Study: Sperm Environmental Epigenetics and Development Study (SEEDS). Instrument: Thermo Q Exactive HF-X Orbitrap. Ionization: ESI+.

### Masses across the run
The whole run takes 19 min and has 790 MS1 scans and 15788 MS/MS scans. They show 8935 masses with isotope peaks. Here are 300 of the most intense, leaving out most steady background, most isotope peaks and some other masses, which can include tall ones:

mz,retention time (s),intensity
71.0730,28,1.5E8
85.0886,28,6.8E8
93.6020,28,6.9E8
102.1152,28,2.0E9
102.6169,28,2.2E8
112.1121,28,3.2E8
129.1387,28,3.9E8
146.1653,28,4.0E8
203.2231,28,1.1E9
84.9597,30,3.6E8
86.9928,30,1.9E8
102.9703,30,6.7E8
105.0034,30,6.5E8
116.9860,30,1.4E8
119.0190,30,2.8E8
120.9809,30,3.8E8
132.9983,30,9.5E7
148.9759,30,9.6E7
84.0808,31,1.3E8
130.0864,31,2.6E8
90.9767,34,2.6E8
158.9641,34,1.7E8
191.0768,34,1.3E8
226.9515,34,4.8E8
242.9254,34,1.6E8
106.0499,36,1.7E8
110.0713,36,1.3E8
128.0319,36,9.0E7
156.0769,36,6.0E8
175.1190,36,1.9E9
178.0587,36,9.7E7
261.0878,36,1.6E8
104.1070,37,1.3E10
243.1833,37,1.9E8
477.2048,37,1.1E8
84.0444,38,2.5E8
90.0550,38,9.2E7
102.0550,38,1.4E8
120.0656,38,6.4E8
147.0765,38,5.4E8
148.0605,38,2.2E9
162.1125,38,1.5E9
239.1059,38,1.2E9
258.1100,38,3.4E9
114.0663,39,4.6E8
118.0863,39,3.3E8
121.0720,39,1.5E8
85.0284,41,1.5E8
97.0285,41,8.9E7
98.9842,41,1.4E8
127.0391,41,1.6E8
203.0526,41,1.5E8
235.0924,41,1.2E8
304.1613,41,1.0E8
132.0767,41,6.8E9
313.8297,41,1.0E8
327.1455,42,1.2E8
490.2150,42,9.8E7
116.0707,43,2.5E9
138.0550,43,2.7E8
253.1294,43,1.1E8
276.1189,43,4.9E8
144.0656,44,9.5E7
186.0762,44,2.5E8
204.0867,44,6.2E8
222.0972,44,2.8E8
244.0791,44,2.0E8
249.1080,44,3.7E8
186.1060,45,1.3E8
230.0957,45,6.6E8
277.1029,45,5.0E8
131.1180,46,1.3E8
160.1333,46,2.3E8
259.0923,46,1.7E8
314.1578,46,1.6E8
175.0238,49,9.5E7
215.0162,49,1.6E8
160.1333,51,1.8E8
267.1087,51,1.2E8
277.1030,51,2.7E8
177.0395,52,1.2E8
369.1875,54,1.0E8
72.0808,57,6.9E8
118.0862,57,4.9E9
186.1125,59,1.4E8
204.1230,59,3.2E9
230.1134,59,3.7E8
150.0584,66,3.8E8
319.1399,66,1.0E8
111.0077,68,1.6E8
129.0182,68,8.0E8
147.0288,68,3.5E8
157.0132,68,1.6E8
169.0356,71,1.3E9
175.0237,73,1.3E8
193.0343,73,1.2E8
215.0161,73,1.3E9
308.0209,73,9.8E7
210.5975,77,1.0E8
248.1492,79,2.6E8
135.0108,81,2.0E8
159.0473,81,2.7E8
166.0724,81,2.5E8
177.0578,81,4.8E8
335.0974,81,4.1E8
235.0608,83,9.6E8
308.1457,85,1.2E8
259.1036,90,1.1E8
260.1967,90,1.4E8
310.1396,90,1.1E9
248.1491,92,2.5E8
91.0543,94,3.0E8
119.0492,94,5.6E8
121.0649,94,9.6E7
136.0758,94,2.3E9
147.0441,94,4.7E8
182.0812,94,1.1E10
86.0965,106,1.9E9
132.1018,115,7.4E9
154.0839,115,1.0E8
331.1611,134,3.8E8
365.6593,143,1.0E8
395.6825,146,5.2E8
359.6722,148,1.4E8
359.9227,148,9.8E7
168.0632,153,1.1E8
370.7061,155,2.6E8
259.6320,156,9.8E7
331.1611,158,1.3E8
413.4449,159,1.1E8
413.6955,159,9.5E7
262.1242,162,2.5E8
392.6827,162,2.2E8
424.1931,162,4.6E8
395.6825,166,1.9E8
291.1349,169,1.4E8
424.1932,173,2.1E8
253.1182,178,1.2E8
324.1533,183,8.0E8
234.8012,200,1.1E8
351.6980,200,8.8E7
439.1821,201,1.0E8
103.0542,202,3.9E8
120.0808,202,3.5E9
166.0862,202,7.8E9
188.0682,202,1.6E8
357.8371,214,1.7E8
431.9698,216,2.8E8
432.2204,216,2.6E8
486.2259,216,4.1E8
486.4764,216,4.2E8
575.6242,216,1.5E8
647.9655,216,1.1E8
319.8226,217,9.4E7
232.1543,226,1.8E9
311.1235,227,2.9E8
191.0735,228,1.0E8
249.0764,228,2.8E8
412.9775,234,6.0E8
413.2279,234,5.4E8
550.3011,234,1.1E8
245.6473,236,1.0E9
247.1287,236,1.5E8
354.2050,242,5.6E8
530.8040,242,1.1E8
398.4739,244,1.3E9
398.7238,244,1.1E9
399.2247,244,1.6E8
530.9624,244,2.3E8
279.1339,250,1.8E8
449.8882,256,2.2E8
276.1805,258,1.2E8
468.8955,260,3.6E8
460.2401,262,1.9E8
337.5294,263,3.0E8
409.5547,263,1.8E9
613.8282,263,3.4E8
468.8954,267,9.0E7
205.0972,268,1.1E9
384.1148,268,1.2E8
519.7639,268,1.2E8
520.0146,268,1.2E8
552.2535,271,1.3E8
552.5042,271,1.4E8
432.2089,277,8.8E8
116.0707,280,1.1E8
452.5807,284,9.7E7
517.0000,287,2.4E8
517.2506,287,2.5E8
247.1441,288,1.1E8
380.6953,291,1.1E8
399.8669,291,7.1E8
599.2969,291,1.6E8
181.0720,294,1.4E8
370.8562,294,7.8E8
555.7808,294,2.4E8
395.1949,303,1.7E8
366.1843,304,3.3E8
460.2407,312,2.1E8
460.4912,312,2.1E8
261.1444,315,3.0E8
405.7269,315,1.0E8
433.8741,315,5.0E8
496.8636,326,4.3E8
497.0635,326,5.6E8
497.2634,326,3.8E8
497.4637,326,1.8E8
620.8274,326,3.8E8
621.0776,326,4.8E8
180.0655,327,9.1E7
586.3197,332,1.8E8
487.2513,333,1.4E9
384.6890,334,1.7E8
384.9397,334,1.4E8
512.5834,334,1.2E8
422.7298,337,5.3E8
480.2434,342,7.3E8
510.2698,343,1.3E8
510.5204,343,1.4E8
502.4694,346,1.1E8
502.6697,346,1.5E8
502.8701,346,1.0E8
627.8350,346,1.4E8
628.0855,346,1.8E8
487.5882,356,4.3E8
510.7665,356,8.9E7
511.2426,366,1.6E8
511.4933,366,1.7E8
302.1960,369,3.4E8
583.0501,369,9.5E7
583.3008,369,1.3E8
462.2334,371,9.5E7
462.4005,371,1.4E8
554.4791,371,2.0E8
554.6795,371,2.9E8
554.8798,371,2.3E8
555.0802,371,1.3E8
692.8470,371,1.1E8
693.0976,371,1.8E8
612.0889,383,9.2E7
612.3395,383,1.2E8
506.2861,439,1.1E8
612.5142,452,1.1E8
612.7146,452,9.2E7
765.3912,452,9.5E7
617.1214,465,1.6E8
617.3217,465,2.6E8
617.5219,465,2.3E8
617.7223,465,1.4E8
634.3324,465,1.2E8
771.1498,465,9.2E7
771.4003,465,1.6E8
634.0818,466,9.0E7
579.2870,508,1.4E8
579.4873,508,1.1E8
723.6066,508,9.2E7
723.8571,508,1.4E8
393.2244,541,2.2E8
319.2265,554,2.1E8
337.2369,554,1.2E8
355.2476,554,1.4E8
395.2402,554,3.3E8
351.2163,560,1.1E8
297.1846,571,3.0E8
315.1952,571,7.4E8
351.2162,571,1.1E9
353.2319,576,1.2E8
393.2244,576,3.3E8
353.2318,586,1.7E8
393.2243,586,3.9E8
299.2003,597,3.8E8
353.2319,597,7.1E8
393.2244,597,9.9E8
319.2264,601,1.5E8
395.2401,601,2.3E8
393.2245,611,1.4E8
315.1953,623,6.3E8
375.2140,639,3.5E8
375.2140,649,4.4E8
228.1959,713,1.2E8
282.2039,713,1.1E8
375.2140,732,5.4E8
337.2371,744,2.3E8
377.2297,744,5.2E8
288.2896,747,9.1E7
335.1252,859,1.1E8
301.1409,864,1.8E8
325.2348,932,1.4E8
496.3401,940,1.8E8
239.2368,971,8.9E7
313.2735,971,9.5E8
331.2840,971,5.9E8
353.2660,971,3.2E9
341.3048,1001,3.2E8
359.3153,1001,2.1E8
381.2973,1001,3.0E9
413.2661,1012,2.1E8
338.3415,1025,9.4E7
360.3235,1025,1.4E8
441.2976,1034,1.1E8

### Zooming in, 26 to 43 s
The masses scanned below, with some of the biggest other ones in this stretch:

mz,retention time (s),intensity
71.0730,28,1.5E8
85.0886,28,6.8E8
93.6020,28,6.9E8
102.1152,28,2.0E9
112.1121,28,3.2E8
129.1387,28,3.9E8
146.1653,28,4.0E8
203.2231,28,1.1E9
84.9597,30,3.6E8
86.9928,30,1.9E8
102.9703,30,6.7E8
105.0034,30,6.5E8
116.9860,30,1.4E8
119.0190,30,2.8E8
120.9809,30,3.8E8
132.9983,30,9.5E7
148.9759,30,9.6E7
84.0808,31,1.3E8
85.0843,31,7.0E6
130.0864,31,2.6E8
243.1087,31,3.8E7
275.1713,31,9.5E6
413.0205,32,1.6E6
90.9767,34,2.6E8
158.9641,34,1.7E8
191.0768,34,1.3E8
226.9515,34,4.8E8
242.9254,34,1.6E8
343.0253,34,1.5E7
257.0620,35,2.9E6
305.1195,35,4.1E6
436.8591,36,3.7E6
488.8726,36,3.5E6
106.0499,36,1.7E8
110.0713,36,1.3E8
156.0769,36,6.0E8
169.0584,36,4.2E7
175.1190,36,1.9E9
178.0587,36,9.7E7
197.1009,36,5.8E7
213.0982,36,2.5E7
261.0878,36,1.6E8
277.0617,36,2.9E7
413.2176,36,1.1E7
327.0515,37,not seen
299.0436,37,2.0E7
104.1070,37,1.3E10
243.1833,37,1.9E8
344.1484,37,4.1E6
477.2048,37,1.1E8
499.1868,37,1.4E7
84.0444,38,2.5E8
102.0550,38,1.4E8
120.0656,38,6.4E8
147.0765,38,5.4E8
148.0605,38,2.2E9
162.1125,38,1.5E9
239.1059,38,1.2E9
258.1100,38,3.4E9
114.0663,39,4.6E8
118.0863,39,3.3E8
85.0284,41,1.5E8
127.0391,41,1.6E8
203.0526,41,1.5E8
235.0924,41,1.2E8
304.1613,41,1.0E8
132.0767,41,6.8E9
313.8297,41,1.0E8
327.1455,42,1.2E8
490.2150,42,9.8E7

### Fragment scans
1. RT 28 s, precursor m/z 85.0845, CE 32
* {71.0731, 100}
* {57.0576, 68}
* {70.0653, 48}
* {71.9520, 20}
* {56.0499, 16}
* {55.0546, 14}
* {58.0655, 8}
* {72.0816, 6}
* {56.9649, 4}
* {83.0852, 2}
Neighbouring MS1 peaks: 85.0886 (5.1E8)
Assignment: Likely formula C5H9N ([M+H]+, ion C5H10N+). What was isolated is the M+1 isotope of that ion. (p = 0.78) The spectrum may be mixed.

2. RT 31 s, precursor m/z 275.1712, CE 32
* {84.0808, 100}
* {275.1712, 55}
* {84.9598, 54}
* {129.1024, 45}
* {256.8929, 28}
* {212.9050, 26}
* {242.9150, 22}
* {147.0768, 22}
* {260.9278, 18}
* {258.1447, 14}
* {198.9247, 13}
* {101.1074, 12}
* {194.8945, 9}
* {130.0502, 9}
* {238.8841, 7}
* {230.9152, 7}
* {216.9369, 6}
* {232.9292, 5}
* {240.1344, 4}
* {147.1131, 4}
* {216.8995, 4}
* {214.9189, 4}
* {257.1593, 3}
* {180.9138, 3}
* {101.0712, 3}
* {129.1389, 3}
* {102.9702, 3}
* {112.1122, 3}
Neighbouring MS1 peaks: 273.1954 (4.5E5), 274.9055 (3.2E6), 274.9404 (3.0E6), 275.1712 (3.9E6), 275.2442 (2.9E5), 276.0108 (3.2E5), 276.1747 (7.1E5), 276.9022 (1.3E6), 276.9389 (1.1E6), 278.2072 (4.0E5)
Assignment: Likely formula C11H22N4O4 ([M+H]+, ion C11H23N4O4+). (p = 0.99). Likely class: Carboxylic acids and derivatives.
Possible structures for C11H22N4O4 [M+H]+ (probability):
  Lys-Gln, NCCCCC(N)C(=O)NC(CCC(N)=O)C(=O)O (0.45)
  other (0.55)
Peak assignments:
  84.0808 = C5H10N+
  101.1074 = C5H13N2+
  129.1024 = C6H13N2O+
  130.0502 = C5H8NO3+
  147.0768 = C5H11N2O3+
  240.1344 = C11H18N3O3+ (loss of H2O + NH3)
  258.1447 = C11H20N3O4+ (loss of NH3)
  275.1712 = C11H23N4O4+ precursor

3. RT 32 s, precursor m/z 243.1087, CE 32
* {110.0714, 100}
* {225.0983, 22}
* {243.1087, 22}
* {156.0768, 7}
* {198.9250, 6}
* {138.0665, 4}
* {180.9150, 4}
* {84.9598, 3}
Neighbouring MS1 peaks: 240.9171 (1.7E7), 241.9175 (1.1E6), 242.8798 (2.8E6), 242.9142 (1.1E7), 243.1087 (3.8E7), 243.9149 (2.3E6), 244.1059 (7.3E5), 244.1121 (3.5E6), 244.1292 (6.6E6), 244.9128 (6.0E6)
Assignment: Ion formula C9H15N4O4+; adduct and structure open. (p = 1.00).
Peak assignments:
  110.0714 = C5H8N3+
  156.0768 = C6H10N3O2+ (loss of C3H5NO2)
  225.0983 = C9H13N4O3+ (loss of H2O)
  243.1087 = C9H15N4O4+ precursor

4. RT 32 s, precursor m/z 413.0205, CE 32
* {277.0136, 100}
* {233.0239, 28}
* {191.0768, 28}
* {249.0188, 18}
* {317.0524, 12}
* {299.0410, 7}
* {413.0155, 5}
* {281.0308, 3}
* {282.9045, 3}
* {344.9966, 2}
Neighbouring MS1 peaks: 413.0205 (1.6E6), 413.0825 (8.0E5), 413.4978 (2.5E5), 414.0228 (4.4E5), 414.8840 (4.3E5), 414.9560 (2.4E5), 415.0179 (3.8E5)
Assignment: Ranked ion formulas (unconfirmed): C16H14ClN2O7S+ 0.12.

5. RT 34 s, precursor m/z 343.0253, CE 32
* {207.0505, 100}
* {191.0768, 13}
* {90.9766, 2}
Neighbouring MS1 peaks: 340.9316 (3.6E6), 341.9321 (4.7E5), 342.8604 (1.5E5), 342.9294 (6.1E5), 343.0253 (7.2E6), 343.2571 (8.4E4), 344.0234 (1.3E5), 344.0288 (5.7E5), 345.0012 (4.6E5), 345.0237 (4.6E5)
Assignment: The ion is best explained as C11H15BrF3N2O2+.
Peak assignments:
  207.0505 = C8H8F3NO2+•

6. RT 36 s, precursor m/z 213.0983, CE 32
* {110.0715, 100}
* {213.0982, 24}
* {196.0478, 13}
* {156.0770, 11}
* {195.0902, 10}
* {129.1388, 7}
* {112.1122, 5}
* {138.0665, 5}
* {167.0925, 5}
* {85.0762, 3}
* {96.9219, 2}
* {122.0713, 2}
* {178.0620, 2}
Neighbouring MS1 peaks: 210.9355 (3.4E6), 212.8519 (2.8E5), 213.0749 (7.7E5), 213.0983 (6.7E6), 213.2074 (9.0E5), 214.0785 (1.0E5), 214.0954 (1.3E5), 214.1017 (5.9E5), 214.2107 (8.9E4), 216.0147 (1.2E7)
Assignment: Tentatively Histidylglycine, NC(Cc1c[nH]cn1)C(=O)NCC(=O)O or a related isomer (C8H12N4O3, [M+H]+). (p = 0.65). Likely class: Carboxylic acids and derivatives.
Peak assignments:
  110.0715 = C5H8N3+
  138.0665 = C6H8N3O+ (loss of C2H5NO2)
  156.0770 = C6H10N3O2+ (loss of C2H3NO)
  167.0925 = C7H11N4O+ (loss of CH2O2)
  213.0982 = C8H13N4O3+ precursor

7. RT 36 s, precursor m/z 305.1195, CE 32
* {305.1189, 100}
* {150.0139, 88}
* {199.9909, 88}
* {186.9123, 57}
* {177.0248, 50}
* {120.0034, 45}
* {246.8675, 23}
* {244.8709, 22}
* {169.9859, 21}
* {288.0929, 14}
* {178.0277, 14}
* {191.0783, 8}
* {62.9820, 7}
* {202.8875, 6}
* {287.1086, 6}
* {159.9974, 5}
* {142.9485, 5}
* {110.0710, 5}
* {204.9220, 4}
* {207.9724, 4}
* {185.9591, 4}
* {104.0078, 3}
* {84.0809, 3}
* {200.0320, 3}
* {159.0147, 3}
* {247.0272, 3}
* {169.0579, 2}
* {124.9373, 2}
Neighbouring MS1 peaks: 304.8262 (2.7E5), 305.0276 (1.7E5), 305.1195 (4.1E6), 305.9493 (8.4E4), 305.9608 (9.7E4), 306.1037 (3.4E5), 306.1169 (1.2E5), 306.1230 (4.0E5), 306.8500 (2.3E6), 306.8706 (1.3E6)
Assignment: Mass differences fit NH3 to 288.0929. Fragments with one fitting formula: 110.0710 C5H8N3+.

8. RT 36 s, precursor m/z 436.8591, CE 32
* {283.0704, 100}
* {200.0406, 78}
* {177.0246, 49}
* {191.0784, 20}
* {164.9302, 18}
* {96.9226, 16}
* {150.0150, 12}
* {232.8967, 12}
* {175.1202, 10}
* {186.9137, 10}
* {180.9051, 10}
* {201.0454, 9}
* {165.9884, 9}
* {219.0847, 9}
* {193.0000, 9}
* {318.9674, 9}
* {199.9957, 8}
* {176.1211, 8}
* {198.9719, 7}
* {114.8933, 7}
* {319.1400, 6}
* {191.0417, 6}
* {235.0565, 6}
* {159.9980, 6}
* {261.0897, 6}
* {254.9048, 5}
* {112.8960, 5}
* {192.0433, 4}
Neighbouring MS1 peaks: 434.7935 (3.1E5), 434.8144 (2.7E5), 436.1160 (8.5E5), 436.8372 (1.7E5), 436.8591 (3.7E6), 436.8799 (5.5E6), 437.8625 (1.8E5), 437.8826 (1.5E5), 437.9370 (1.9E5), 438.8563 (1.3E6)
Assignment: Likely inorganic or metal-containing ion. This scan alone may not settle the call. (p = 0.78) The spectrum may be mixed.

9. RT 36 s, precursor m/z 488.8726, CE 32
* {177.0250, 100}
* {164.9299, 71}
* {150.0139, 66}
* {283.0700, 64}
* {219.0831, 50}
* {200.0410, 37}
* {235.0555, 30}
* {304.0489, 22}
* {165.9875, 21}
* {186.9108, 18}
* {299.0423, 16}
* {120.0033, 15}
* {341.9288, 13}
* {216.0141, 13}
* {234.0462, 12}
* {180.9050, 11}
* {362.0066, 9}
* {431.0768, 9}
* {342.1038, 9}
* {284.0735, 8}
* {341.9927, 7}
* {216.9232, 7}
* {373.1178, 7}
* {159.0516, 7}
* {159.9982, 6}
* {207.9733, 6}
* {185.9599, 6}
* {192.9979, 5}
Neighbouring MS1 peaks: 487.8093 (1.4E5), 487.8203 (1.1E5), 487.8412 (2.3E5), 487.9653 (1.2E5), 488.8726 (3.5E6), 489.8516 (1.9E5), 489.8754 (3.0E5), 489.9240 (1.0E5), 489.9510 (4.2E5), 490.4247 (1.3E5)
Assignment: Likely inorganic or metal-containing ion. This scan alone may not settle the call. (p = 0.78)

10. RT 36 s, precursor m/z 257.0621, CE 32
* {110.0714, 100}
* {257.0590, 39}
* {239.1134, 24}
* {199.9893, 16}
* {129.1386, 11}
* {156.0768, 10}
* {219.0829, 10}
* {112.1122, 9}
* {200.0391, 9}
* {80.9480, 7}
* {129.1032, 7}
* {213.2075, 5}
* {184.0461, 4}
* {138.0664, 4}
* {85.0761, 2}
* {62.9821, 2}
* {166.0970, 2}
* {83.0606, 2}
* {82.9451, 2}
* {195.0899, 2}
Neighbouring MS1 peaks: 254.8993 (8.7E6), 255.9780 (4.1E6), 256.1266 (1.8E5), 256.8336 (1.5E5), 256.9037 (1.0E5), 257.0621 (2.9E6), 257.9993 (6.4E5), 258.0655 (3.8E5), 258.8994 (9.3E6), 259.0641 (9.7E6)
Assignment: Appears at about the same time as scan 6, and the two masses fit one molecule, C8H12N4O3, as [M+H]+ there and [M+2Na-H]+ here. From this scan alone: No confident match or formula.

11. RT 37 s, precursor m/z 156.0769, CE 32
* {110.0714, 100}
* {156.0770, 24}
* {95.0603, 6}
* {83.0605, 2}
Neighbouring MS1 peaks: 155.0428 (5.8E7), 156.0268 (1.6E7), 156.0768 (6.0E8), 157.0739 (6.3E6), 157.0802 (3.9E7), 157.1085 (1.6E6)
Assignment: C6H9N3O2, seen as [M+H]+; assigned to histidine, NC(Cc1c[nH]cn1)C(=O)O. (p = 0.91). Likely class: Carboxylic acids and derivatives.
Possible structures for C6H9N3O2 [M+H]+ (probability):
  histidine, NC(Cc1c[nH]cn1)C(=O)O (0.91)
  other (0.09)
Peak assignments:
  95.0603 = C5H7N2+ (loss of CH3NO2)
  110.0714 = C5H8N3+ histidine immonium
  156.0770 = C6H10N3O2+ precursor

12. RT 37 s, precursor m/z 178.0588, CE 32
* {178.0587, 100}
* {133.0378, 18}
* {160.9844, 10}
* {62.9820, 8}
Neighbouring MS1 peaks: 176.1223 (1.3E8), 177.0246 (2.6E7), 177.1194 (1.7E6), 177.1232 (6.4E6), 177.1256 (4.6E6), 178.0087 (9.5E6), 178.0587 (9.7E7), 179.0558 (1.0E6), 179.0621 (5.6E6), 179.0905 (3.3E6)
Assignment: Elutes with scan 11, and the two masses fit one molecule, C6H9N3O2, as [M+H]+ there and [M+Na]+ here. [M+Na]+ of C6H9N3O2, probably histidine, NC(Cc1c[nH]cn1)C(=O)O. (p = 0.79). Likely class: Carboxylic acids and derivatives.
Possible structures for C6H9N3O2 [M+Na]+ (probability):
  histidine, NC(Cc1c[nH]cn1)C(=O)O (0.79)
  NC(Cc1cn2n1C2)C(=O)O (0.03)
  2-amino-3-(1H-pyrazol-5-yl)propanoic acid, NC(Cc1ccn[nH]1)C(=O)O (0.03)
  other (0.15)
Peak assignments:
  133.0378 = C5H6N2NaO+ (loss of CH3NO)
  178.0587 = C6H9N3NaO2+ precursor

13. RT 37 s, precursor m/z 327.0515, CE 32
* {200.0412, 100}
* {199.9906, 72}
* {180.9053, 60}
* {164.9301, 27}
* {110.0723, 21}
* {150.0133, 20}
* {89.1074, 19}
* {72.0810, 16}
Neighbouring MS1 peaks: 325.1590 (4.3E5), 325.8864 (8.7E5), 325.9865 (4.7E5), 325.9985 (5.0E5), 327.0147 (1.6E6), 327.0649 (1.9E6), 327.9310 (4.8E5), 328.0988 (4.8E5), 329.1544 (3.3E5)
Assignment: Likely inorganic or metal-containing ion. This scan alone may not settle the call. (p = 0.78)

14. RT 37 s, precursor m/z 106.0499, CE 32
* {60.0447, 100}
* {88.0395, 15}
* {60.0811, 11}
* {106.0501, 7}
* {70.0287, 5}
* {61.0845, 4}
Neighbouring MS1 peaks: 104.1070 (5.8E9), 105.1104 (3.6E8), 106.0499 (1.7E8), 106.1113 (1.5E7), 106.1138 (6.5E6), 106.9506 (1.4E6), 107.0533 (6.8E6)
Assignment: Ion formula C3H8NO3+; adduct and structure open. Possibly formed in the source. (p = 1.00).
Peak assignments:
  60.0447 = C2H6NO+ (loss of CH2O2)
  70.0287 = C3H4NO+ (loss of 2 H2O)
  88.0395 = C3H6NO2+ (loss of H2O)
  106.0501 = C3H8NO3+ precursor

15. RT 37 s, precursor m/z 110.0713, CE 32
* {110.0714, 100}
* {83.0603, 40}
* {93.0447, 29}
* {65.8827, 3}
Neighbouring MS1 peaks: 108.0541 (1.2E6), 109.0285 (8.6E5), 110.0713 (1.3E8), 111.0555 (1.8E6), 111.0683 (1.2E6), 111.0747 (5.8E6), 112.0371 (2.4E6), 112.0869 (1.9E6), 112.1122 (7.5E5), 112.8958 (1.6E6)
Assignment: Elutes with scan 11, which has this ion among its fragments, so it may be a piece broken off in the ion source. Going by this scan only: Ion formula C5H8N3+; adduct and structure open. Possibly formed in the source. (p = 0.99).
Peak assignments:
  83.0603 = C4H7N2+ (loss of HCN)
  93.0447 = C5H5N2+ (loss of NH3)
  110.0714 = C5H8N3+ precursor

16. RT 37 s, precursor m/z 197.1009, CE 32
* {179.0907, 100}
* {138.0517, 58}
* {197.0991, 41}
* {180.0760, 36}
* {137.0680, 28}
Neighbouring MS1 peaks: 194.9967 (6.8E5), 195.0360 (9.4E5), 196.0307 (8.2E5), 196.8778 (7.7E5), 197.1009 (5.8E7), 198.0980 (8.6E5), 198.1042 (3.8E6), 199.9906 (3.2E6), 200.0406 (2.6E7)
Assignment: [M+Na]+ of C6H14N4O2, probably Arginine, NC(N)=NCCCC(N)C(=O)O. (p = 0.78). Likely class: Carboxylic acids and derivatives.
Possible structures for C6H14N4O2 [M+Na]+ (probability):
  Arginine, NC(N)=NCCCC(N)C(=O)O (0.78)
  other (0.22)
Peak assignments:
  137.0680 = C5H10N2NaO+ (loss of CH4N2O)
  179.0907 = C6H12N4NaO+ (loss of H2O)
  197.0991 = C6H14N4NaO2+ precursor

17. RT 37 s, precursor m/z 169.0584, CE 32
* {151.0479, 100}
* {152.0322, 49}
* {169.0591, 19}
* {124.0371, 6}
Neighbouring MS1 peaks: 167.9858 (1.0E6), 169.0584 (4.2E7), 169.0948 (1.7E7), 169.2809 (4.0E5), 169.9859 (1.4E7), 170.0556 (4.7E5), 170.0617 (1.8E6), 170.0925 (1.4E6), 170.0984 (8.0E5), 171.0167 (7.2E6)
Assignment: C5H10N2O3, seen as [M+Na]+; assigned to Glutamine, NC(=O)CCC(N)C(=O)O. (p = 0.94). Likely class: Carboxylic acids and derivatives.
Possible structures for C5H10N2O3 [M+Na]+ (probability):
  Glutamine, NC(=O)CCC(N)C(=O)O (0.94)
  other (0.06)
Peak assignments:
  124.0371 = C4H7NNaO2+ (loss of CH3NO)
  151.0479 = C5H8N2NaO2+ (loss of H2O)
  152.0322 = C5H7NNaO3+ (loss of NH3)
  169.0591 = C5H10N2NaO3+ precursor

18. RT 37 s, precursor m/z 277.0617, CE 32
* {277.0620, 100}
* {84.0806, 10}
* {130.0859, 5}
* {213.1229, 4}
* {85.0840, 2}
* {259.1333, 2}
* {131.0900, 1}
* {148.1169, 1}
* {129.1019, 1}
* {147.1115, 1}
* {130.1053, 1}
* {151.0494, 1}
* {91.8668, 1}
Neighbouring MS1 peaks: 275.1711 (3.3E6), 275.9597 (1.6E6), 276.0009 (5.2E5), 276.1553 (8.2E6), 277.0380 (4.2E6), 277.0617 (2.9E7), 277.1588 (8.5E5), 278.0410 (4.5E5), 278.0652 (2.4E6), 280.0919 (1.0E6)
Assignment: [M+K]+ of C8H18N2O4S, probably 4-(2-Hydroxyethyl)-1-piperazineethanesulfonic acid, O=S(=O)(O)CCN1CCN(CCO)CC1. (p = 0.90). Likely class: Diazinanes. This ion alone may not settle the call.
Peak assignments:
  84.0806 = C5H10N+
  129.1019 = C6H13N2O+ (*N1CCN(CCO)CC1)
  130.0859 = C6H12NO2+
  277.0620 = C8H18KN2O4S+ precursor

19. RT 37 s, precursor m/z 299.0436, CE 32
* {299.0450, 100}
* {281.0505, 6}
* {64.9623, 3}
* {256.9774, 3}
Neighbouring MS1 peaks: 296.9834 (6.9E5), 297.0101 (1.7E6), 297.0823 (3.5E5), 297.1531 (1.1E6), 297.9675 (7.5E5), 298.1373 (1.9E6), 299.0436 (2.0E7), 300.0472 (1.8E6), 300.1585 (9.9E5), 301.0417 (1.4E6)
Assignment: Ion formula C8H17KN2NaO4S+; adduct and structure open. This ion alone may not settle the call.

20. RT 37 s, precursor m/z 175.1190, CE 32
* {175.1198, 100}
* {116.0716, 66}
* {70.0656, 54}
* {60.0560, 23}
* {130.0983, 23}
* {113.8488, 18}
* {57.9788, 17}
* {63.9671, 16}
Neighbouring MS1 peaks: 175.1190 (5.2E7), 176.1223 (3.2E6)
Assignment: Appears at about the same time as scan 16, and together they fit one molecule, C6H14N4O2, as [M+Na]+ there and [M+H]+ here. Tentatively Arginine, NC(N)=NCCCC(N)C(=O)O (C6H14N4O2, [M+H]+). (p = 0.56). Likely class: Carboxylic acids and derivatives. This scan alone may not settle the call.
Possible structures for C6H14N4O2 [M+H]+ (probability):
  Arginine, NC(N)=NCCCC(N)C(=O)O (0.56)
  other (0.44)
Peak assignments:
  70.0656 = C4H8N+
  116.0716 = C5H10NO2+ (loss of CH5N3)
  130.0983 = C5H12N3O+ (loss of CH3NO)
  175.1198 = C6H15N4O2+ precursor

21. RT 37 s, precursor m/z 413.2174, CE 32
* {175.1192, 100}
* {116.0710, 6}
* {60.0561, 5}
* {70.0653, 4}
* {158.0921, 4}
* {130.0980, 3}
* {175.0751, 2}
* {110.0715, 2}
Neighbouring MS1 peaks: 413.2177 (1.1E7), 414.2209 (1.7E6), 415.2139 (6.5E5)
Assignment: Fragments with one fitting formula: 116.0710 C5H10NO2+. Ranked ion formulas (unconfirmed): C22H29N4O4+ 0.08.

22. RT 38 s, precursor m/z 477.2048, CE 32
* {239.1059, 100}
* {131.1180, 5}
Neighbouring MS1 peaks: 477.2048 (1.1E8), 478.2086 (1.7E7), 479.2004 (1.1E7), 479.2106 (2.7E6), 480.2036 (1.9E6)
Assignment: Comes out with scan 18, and the two masses fit one molecule, C8H18N2O4S, as [M+K]+ there and [2M+H]+ here. The ion is then C16H37N4O8S2+.
Peak assignments:
  131.1180 = C6H15N2O+

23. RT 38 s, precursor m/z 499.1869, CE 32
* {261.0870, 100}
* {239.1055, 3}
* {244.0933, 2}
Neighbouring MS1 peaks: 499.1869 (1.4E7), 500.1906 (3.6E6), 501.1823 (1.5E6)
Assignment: Comes out with scan 18, and together they fit one molecule, C8H18N2O4S, as [M+K]+ there and [2M+Na]+ here. So this ion is probably C16H36N4NaO8S2+.

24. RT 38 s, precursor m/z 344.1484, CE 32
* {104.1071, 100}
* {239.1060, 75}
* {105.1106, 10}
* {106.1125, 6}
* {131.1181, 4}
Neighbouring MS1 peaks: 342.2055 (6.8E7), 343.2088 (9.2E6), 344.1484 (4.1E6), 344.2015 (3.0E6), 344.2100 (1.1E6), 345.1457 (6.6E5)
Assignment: Fragments with one fitting formula: 104.1071 C5H14NO+. Often a marker: 104.1071 (choline); isomers are possible. Ranked ion formulas (unconfirmed): C19H22NO5+ 0.21. The spectrum may be mixed.

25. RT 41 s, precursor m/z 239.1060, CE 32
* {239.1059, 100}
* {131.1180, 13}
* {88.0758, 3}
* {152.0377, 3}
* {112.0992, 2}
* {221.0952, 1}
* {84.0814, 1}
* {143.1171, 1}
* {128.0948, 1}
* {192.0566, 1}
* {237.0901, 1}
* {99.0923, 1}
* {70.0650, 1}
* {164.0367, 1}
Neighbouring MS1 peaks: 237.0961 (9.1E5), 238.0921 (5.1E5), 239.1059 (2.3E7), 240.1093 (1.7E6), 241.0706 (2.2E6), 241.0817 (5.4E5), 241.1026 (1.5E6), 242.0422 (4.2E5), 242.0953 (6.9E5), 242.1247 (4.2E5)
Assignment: [M+H]+, C8H18N2O4S, O=S(=O)([O-])CCN1CC[NH+](CCO)CC1, 4-(2-Hydroxyethyl)-1-piperazineethanesulfonic acid [level 2].
Peak assignments:
  70.0650 = C4H8N+
  84.0814 = C5H10N+
  88.0758 = C4H10NO+
  99.0923 = C5H11N2+
  131.1180 = C6H15N2O+
  143.1171 = C7H15N2O+ (loss of CH4O3S)
  152.0377 = C4H10NO3S+ (loss of C4H9NO)
  221.0952 = C8H17N2O3S+ (loss of H2O)
  239.1059 = C8H19N2O4S+ precursor

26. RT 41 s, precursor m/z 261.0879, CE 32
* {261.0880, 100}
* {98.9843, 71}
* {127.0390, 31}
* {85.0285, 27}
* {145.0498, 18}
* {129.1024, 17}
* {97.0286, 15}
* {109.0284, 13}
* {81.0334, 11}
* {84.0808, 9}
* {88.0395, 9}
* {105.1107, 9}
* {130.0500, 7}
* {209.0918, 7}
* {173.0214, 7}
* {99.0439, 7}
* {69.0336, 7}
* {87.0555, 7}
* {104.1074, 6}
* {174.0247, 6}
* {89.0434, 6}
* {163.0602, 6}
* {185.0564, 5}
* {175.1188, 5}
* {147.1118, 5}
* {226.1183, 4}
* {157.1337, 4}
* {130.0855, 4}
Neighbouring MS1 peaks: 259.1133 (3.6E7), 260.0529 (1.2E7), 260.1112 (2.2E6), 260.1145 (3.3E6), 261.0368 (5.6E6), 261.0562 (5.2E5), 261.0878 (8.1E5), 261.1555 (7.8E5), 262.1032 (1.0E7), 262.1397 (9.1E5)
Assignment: Elutes with scan 18, and the two masses fit one molecule, C8H18N2O4S, as [M+K]+ there and [M+Na]+ here. Going by this scan only: Fragments with one fitting formula: 145.0498 C6H9O4+, 127.0390 C6H7O3+, 109.0284 C6H5O2+, 99.0439 C5H7O2+, 97.0286 C5H5O2+, 88.0395 C3H6NO2+, 87.0555 C3H7N2O+, 85.0285 C4H5O2+, 81.0334 C5H5O+, 69.0336 C4H5O+. Ranked ion formulas (unconfirmed): C8H18N2NaO4S+ 0.14. The spectrum may be mixed.

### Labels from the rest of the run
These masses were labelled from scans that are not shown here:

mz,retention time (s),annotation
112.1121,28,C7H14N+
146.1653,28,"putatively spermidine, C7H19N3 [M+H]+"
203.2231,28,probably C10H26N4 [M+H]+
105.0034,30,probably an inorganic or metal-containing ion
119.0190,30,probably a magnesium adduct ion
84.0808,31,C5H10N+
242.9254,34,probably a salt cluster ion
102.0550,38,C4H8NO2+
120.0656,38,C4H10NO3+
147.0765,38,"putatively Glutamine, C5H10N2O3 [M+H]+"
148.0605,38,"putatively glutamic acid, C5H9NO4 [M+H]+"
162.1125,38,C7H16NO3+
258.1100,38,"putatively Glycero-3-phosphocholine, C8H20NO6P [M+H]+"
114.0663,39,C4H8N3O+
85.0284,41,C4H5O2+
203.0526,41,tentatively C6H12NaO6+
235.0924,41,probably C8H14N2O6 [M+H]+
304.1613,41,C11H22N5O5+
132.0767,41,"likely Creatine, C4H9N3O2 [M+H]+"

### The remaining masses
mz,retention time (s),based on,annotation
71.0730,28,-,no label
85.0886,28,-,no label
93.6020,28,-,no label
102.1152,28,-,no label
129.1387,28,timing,probably [M+H-NH3]+ of the molecule that gives 146.1653 (putatively spermidine)
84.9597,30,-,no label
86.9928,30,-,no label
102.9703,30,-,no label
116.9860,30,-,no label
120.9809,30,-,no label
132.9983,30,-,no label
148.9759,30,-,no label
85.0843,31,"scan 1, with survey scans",probably an isotope peak of 84.0808
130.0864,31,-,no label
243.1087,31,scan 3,C9H15N4O4+
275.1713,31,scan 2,probably C11H22N4O4 [M+H]+
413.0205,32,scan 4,no label
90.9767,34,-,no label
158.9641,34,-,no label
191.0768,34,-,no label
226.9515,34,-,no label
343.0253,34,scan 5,C11H15BrF3N2O2+
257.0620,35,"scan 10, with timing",probably [M+2Na-H]+ of the molecule that gives 213.0982 (tentatively Histidylglycine or an isomer)
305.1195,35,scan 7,no label
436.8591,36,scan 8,probably an inorganic or metal-containing ion
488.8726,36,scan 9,probably an inorganic or metal-containing ion
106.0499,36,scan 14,C3H8NO3+
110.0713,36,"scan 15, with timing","C5H8N3+, probably an in-source fragment of the molecule that gives 156.0769 (histidine)"
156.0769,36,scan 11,"histidine, C6H9N3O2 [M+H]+"
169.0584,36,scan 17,"Glutamine, C5H10N2O3 [M+Na]+"
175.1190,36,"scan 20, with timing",probably [M+H]+ of the molecule that gives 197.1009 (likely Arginine)
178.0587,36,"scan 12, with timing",probably [M+Na]+ of the molecule that gives 156.0769 (histidine)
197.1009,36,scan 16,"likely Arginine, C6H14N4O2 [M+Na]+"
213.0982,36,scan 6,"tentatively Histidylglycine or an isomer, C8H12N4O3 [M+H]+"
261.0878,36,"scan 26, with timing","probably [M+Na]+ of the molecule that gives 277.0617 (C8H18N2O4S), usually a lab contaminant"
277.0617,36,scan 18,"likely 4-(2-Hydroxyethyl)-1-piperazineethanesulfonic acid, C8H18N2O4S [M+K]+, usually a lab contaminant"
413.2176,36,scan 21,no label
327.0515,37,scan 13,"probably an inorganic or metal-containing ion (not in the survey scan, so doubtful)"
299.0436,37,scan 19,probably C8H17KN2NaO4S+
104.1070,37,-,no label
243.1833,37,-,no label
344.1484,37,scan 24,no label
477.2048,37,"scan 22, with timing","probably [2M+H]+ of the molecule that gives 239.1059 (C8H18N2O4S), usually a lab contaminant"
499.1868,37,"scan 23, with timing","probably [2M+Na]+ of the molecule that gives 239.1059 (C8H18N2O4S), usually a lab contaminant"
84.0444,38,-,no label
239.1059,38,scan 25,"putatively 4-(2-Hydroxyethyl)-1-piperazineethanesulfonic acid, C8H18N2O4S [M+H]+, usually a lab contaminant"
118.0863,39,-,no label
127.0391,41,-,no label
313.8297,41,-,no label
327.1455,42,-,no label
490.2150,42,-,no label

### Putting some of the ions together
- At 28 s, 2 masses probably come from one molecule, putatively spermidine (C7H19N3): 146.1653 [M+H]+ and 129.1387 [M+H-NH3]+.
- At 36 s, 3 masses probably come from one molecule, histidine (C6H9N3O2): 156.0769 [M+H]+, 178.0587 [M+Na]+ and 110.0713 fragment.
- At 36 s, 2 masses probably come from one molecule, likely Arginine (C6H14N4O2): 197.1009 [M+Na]+ and 175.1190 [M+H]+.
- At 36 s, 2 masses probably come from one molecule, likely 4-(2-Hydroxyethyl)-1-piperazineethanesulfonic acid (C8H18N2O4S), usually a lab contaminant: 277.0617 [M+K]+ and 261.0878 [M+Na]+.
- At 36 s, 2 masses probably come from one molecule, tentatively Histidylglycine or an isomer (C8H12N4O3): 213.0982 [M+H]+ and 257.0620 [M+2Na-H]+.
- At 38 s, 3 masses probably come from one molecule, putatively 4-(2-Hydroxyethyl)-1-piperazineethanesulfonic acid (C8H18N2O4S), usually a lab contaminant: 239.1059 [M+H]+, 477.2048 [2M+H]+ and 499.1868 [2M+Na]+.